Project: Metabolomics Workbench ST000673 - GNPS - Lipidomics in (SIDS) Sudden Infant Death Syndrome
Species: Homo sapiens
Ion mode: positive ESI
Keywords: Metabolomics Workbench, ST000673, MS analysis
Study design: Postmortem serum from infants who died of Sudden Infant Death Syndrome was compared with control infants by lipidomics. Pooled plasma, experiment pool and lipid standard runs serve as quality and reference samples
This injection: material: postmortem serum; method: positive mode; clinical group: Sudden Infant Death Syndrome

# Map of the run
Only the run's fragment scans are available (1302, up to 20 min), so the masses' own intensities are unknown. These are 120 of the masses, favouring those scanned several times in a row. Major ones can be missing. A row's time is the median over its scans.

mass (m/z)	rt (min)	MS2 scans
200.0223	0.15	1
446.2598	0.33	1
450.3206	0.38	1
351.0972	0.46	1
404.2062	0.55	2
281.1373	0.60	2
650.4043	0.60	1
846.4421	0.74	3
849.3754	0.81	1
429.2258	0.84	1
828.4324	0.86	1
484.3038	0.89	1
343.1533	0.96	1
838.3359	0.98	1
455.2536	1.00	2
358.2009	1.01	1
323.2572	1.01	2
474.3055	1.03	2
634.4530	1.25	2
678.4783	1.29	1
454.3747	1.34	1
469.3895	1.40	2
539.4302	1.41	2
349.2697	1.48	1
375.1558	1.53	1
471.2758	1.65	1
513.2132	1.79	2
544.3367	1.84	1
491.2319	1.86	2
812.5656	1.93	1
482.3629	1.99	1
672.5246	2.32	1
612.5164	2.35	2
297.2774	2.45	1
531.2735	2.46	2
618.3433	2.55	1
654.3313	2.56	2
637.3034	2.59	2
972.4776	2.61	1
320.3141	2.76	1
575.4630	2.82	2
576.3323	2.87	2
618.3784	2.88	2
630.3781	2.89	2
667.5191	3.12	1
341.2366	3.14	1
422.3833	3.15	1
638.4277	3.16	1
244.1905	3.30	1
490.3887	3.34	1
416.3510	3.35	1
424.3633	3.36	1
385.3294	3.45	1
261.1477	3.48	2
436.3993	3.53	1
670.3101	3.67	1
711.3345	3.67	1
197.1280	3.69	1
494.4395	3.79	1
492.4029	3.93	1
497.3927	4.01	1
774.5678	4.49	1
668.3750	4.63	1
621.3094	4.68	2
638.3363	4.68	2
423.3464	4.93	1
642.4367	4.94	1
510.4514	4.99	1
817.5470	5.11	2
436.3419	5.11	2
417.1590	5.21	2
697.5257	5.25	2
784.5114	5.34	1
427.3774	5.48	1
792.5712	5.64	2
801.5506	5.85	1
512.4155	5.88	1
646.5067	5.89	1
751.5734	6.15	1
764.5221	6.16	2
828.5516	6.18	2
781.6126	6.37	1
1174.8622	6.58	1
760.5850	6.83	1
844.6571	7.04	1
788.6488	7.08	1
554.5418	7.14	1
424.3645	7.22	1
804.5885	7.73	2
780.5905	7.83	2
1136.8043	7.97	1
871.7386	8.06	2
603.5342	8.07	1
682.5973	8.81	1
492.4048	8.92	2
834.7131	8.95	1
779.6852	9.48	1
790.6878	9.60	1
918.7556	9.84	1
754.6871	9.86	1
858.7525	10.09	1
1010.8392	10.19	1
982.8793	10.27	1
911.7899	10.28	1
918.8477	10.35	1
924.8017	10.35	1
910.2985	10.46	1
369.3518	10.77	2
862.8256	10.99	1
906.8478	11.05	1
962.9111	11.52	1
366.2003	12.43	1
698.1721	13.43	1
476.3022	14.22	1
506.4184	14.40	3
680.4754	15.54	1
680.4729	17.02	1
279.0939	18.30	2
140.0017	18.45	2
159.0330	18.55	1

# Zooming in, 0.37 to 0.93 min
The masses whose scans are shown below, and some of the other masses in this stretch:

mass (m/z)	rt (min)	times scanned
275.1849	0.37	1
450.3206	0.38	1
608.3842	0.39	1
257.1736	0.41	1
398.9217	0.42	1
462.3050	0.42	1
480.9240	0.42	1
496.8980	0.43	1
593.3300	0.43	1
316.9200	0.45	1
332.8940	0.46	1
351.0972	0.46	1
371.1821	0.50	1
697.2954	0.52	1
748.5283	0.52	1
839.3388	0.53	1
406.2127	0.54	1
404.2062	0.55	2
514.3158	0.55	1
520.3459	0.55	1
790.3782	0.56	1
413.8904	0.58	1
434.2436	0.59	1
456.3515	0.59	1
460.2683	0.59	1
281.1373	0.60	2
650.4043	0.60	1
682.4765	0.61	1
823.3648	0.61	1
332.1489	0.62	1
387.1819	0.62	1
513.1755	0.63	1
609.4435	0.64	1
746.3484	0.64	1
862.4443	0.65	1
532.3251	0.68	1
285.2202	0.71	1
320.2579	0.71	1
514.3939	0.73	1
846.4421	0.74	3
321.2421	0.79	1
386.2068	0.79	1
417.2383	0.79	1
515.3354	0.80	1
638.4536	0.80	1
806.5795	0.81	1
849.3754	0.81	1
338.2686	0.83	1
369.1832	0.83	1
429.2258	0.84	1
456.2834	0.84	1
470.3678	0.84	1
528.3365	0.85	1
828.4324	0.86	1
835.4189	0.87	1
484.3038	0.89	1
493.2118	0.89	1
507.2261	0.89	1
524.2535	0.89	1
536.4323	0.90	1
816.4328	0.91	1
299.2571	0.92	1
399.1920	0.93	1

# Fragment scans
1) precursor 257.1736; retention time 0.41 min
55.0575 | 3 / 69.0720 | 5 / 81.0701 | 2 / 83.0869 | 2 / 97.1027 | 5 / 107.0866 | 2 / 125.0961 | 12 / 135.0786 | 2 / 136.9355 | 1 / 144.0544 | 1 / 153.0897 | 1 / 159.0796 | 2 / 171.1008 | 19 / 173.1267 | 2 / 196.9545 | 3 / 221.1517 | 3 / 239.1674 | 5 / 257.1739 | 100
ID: Ion formula C14H25O4+; adduct and structure open.
Peak assignments:
- 81.0701: C6H9+
- 125.0961: C8H13O+
- 159.0796: C11H11O+
- 171.1008: C9H15O3+ (loss of C5H10O)
- 257.1739: C14H25O4+ (precursor)
Ranked candidates for C14H24O4 [M+H]+:
- 3,3-dimethyl-1,5-dioxacyclotetradecane-6,14-dione, CC1(C)COC(=O)CCCCCCCC(=O)OC1 0.26
- 1,7-dioxacyclohexadecane-8,16-dione, O=C1CCCCCCCC(=O)OCCCCCO1 0.13
- none of these 0.61

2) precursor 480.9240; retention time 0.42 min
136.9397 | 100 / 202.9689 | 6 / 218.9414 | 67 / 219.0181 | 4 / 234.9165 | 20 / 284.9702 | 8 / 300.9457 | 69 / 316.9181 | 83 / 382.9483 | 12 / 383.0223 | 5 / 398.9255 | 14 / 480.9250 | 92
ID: Likely inorganic or metal-containing ion.

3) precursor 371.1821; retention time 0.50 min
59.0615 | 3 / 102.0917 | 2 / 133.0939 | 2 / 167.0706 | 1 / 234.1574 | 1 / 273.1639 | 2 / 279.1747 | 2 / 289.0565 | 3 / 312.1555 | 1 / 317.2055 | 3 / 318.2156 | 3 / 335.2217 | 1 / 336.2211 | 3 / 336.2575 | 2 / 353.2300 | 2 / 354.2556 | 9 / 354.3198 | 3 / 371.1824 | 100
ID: Low-mass fragments fit 102.0917 C5H12NO+. No formula scored well. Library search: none.

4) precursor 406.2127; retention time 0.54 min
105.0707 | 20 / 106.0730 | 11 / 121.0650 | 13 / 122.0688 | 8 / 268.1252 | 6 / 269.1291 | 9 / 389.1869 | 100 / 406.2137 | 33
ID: Best formula C24H27N3O3 as [M+H]+; not identified further.
Peak assignments:
- 105.0707: C8H9+
- 121.0650: C8H9O+
- 269.1291: C16H17N2O2+
- 389.1869: C24H25N2O3+ (loss of NH3)
- 406.2137: C24H28N3O3+ (precursor)

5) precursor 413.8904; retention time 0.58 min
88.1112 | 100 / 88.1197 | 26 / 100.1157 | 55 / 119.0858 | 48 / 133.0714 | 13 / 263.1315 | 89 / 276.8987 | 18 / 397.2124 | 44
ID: Low-mass fragments fit 119.0858 C9H11+, 88.1112 C5H14N+. No formula scored well. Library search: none.

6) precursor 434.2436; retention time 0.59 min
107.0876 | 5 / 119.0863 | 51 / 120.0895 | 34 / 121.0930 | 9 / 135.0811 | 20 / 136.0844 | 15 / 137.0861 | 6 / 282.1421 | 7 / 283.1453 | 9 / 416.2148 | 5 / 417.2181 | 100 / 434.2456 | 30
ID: C26H32N3O3+ fits the precursor's mass; [M+H]+ of C26H31N3O3. Structure not assigned.
Peak assignments:
- 119.0863: C9H11+
- 135.0811: C9H11O+
- 283.1453: C17H19N2O2+
- 417.2181: C26H29N2O3+ (loss of NH3)
- 434.2456: C26H32N3O3+ (precursor)

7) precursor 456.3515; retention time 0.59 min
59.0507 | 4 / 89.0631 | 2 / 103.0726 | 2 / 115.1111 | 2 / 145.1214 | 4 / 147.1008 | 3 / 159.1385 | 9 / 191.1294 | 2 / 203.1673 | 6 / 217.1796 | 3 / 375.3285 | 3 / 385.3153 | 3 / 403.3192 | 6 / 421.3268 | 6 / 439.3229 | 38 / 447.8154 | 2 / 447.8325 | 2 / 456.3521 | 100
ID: Low-mass fragments fit 159.1385 C9H19O2+. Formula candidates: C26H50NO3S+ 0.31. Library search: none.

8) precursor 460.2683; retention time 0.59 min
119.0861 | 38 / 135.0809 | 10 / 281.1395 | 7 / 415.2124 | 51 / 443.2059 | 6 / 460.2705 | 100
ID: Tentative composition C26H38NO6+.
Peak assignments:
- 119.0861: C9H11+
- 135.0809: C9H11O+
- 281.1395: C15H21O5+
- 415.2124: C24H31O6+ (loss of C2H7N)
- 460.2705: C26H38NO6+ (precursor)

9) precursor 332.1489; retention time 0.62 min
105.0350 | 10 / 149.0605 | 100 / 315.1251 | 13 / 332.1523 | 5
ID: Likely Diethylene glycol dibenzoate, O=C(OCCOCCOC(=O)c1ccccc1)c1ccccc1 (C18H18O5, [M+NH4]+). Likely class: Benzene and substituted derivatives.
Peak assignments:
- 149.0605: C9H9O2+ (piece *CCOC(=O)c1ccccc1)
- 332.1523: C18H22NO5+ (precursor)
Ranked candidates for C18H18O5 [M+NH4]+:
- Diethylene glycol dibenzoate, O=C(OCCOCCOC(=O)c1ccccc1)c1ccccc1 0.87
- none of these 0.13

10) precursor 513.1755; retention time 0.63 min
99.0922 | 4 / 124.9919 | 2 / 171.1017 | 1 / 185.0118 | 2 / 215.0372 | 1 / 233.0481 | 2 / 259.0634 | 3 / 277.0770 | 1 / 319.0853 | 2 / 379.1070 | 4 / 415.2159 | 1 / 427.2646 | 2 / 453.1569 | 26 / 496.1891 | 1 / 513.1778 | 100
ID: Losses from the precursor: C2H4O2 to 453.1569. Low-mass fragments fit 99.0922 C5H11N2+. No formula scored well. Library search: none.

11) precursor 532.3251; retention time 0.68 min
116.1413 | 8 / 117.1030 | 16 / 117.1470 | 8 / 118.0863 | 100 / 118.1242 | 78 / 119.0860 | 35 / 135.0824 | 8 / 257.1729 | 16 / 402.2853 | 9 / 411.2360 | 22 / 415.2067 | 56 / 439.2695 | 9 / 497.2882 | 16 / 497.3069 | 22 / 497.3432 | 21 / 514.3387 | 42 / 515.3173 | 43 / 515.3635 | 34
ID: Losses from the precursor: H2O + NH3 to 497.2882. Low-mass fragments fit 119.0860 C9H11+, 118.0863 C5H12NO2+, 117.1030 C5H13N2O+. No formula scored well. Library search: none.

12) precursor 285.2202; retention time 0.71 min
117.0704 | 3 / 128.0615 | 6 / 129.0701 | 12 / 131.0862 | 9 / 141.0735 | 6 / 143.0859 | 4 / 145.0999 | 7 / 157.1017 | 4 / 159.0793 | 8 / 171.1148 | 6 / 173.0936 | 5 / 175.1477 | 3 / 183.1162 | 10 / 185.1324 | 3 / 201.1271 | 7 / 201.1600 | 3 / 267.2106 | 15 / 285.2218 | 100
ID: Ion formula C20H29O+; adduct and structure open.
Peak assignments:
- 117.0704: C9H9+
- 128.0615: C10H8+•
- 129.0701: C10H9+
- 131.0862: C10H11+
- 143.0859: C11H11+
- 157.1017: C12H13+
- 175.1477: C13H19+
- 183.1162: C14H15+
- 185.1324: C14H17+
- 201.1271: C14H17O+ (loss of C6H12)
- 267.2106: C20H27+ (loss of H2O)
- 285.2218: C20H29O+ (precursor)

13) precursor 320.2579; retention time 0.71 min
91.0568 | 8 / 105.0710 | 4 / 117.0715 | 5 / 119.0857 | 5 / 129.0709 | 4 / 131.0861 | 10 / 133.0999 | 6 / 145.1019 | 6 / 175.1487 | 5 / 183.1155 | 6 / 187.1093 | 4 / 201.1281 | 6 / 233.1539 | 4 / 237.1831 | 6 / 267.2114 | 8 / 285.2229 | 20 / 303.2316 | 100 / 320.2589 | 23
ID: Ion formula C20H34NO2+; adduct and structure open.
Peak assignments:
- 119.0857: C9H11+
- 129.0709: C10H9+
- 131.0861: C10H11+
- 145.1019: C11H13+
- 175.1487: C13H19+
- 233.1539: C15H21O2+ (loss of C5H13N)
- 267.2114: C20H27+ (loss of 2 H2O + NH3)
- 285.2229: C20H29O+ (loss of H2O + NH3)
- 303.2316: C20H31O2+ (loss of NH3)
- 320.2589: C20H34NO2+ (precursor)

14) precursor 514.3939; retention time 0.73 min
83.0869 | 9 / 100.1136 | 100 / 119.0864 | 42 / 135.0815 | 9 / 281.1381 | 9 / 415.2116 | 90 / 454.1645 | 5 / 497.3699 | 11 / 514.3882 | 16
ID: Losses from the precursor: NH3 to 497.3699. Low-mass fragments fit 119.0864 C9H11+. No formula scored well. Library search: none.

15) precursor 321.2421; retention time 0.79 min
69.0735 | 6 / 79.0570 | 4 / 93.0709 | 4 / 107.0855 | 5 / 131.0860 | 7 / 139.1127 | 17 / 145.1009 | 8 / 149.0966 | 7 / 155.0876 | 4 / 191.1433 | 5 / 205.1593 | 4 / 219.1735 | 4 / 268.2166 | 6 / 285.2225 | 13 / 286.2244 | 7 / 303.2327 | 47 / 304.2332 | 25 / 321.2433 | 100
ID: Ion formula C20H33O3+; adduct and structure open.
Peak assignments:
- 93.0709: C7H9+
- 107.0855: C8H11+
- 131.0860: C10H11+
- 139.1127: C9H15O+
- 145.1009: C11H13+
- 149.0966: C10H13O+
- 191.1433: C13H19O+
- 205.1593: C14H21O+
- 219.1735: C15H23O+
- 285.2225: C20H29O+ (loss of 2 H2O)
- 303.2327: C20H31O2+ (loss of H2O)
- 321.2433: C20H33O3+ (precursor)

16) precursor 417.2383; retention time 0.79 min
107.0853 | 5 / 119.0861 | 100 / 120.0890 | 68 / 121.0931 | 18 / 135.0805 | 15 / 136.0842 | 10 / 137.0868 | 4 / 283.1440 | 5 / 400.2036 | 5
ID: Low-mass fragments fit 119.0861 C9H11+. Formula candidates: C23H33N2O5+ 0.25. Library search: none.

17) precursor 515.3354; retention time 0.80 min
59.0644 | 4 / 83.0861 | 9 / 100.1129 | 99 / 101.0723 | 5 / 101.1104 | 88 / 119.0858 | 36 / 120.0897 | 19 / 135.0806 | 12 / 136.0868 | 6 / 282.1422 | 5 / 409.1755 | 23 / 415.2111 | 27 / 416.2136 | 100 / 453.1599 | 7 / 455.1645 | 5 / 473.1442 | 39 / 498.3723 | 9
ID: Low-mass fragments fit 119.0858 C9H11+, 100.1129 C6H14N+, 83.0861 C6H11+. No formula scored well. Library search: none.

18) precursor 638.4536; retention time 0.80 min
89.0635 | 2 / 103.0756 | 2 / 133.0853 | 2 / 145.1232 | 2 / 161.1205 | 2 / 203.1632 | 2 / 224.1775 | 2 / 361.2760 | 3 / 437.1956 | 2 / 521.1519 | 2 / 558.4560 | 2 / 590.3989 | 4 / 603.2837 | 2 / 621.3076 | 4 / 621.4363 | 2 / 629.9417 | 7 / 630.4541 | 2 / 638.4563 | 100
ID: Low-mass fragments fit 145.1232 C8H17O2+, 103.0756 C5H11O2+. No formula scored well. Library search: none.

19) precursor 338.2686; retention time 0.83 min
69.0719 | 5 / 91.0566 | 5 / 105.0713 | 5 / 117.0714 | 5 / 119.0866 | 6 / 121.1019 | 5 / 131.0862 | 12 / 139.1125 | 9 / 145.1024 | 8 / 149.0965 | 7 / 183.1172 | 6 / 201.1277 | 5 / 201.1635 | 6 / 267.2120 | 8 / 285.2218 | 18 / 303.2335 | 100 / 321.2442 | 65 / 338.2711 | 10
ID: Likely formula C20H32O3 ([M+NH4]+, ion C20H36NO3+).
Peak assignments:
- 119.0866: C9H11+
- 121.1019: C9H13+
- 131.0862: C10H11+
- 139.1125: C9H15O+
- 149.0965: C10H13O+
- 183.1172: C14H15+
- 267.2120: C20H27+
- 285.2218: C20H29O+ (loss of 2 H2O + NH3)
- 303.2335: C20H31O2+ (loss of H2O + NH3)
- 321.2442: C20H33O3+ (loss of NH3)
- 338.2711: C20H36NO3+ (precursor)

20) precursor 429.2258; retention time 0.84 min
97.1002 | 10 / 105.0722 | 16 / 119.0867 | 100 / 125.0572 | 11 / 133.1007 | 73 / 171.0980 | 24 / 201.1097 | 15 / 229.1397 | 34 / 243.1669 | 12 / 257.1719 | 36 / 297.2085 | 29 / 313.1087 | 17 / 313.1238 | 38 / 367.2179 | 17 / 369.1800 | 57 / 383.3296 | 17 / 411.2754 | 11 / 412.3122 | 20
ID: Tentative composition C25H33O6+. A better scan would help confirm this.

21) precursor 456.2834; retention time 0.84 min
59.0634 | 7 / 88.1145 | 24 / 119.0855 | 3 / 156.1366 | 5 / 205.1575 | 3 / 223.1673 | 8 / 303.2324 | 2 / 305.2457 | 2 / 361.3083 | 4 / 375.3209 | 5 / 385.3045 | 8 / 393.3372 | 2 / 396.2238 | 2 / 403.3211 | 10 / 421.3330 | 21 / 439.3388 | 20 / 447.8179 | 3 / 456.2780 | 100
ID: Low-mass fragments fit 119.0855 C9H11+. No formula scored well. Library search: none.

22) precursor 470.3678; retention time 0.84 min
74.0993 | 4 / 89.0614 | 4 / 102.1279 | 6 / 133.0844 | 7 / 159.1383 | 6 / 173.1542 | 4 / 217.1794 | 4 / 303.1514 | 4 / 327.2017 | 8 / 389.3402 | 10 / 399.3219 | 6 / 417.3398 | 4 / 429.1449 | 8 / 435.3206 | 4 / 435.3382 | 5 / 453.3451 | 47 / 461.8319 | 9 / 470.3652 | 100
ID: Low-mass fragments fit 173.1542 C10H21O2+, 159.1383 C9H19O2+, 102.1279 C6H16N+. No formula scored well. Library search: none.

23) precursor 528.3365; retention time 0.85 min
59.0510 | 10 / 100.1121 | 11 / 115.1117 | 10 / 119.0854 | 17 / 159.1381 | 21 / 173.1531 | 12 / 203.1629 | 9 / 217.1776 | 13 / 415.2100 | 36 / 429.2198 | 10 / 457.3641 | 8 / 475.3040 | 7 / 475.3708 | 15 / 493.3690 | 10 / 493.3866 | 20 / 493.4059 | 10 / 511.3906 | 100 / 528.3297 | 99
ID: Low-mass fragments fit 119.0854 C9H11+, 100.1121 C6H14N+. No formula scored well. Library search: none.

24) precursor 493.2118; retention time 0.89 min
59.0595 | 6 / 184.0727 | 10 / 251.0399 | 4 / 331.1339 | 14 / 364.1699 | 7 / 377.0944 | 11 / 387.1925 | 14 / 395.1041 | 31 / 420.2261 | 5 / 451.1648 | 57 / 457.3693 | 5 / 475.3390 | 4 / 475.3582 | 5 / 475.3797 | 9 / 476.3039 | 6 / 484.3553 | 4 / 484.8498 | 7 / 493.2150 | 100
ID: Losses from the precursor: C3H6 to 451.1648, C5H7NO3 to 364.1699. Low-mass fragments fit 59.0595 C2H7N2+. No formula scored well. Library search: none.

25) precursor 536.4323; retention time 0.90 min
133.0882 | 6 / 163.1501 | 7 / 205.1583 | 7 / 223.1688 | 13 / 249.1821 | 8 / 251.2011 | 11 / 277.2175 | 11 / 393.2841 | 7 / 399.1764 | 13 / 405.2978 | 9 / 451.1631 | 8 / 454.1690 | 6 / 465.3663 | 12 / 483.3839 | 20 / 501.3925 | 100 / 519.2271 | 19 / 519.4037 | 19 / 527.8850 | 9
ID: Tentative composition C32H58NO5+.
Peak assignments:
- 205.1583: C14H21O+
- 223.1688: C14H23O2+
- 251.2011: C16H27O2+
- 277.2175: C18H29O2+
- 405.2978: C25H41O4+
- 483.3839: C32H51O3+ (loss of 2 H2O + NH3)
- 501.3925: C32H53O4+ (loss of H2O + NH3)
- 519.4037: C32H55O5+ (loss of NH3)

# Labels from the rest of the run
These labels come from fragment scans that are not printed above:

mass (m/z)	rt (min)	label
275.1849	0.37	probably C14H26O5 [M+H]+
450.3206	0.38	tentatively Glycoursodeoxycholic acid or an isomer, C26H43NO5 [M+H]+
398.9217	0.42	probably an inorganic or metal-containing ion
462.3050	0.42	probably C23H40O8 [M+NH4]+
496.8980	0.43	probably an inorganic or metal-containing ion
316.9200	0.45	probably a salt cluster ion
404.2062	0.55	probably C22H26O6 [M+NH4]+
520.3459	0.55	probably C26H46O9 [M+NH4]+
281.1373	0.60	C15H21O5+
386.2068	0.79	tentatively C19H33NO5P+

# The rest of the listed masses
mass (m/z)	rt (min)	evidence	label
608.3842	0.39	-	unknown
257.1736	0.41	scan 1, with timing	probably [M+H-H2O]+ of the molecule that gives 275.1849 (C14H26O5)
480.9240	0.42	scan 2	probably an inorganic or metal-containing ion
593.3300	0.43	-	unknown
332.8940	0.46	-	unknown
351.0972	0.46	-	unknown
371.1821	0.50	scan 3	unknown
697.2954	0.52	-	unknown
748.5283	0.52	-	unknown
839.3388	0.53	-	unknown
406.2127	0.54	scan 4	probably C24H27N3O3 [M+H]+
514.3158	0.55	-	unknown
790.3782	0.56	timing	probably [2M+NH4]+ of the molecule that gives 404.2062 (C22H26O6)
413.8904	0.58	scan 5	unknown
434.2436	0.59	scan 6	probably C26H31N3O3 [M+H]+
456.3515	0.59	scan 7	unknown
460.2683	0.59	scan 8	tentatively C26H38NO6+
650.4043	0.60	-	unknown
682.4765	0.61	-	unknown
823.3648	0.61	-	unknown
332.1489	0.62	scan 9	likely Diethylene glycol dibenzoate, C18H18O5 [M+NH4]+, usually a lab contaminant
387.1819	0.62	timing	probably [M+H]+ of the molecule that gives 404.2062 (C22H26O6)
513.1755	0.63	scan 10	unknown
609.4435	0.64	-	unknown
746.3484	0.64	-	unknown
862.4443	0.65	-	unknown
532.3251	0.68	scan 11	unknown
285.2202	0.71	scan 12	C20H29O+
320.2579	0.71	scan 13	C20H34NO2+
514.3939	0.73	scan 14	unknown
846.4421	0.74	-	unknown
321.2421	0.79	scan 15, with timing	probably [M+H]+ of the molecule that gives 338.2686 (C20H32O3)
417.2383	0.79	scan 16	unknown
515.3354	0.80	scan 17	unknown
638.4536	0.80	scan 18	unknown
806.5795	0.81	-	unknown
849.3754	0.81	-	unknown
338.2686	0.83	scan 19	probably C20H32O3 [M+NH4]+
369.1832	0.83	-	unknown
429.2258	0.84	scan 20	tentatively C25H33O6+
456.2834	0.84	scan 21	unknown
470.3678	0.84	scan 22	unknown
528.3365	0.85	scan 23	unknown
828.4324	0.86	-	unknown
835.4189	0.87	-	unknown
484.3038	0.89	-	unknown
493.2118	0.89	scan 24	unknown
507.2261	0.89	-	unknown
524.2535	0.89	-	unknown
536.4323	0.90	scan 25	tentatively C32H58NO5+
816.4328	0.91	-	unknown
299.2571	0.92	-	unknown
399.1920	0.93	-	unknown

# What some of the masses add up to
- At 0.37 min, 2 masses probably come from one molecule, C14H26O5: 275.1849 [M+H]+ and 257.1736 [M+H-H2O]+.
- At 0.55 min, 3 masses probably come from one molecule, C22H26O6: 404.2062 [M+NH4]+, 387.1819 [M+H]+ and 790.3782 [2M+NH4]+.
- At 0.83 min, 2 masses probably come from one molecule, C20H32O3: 338.2686 [M+NH4]+ and 321.2421 [M+H]+.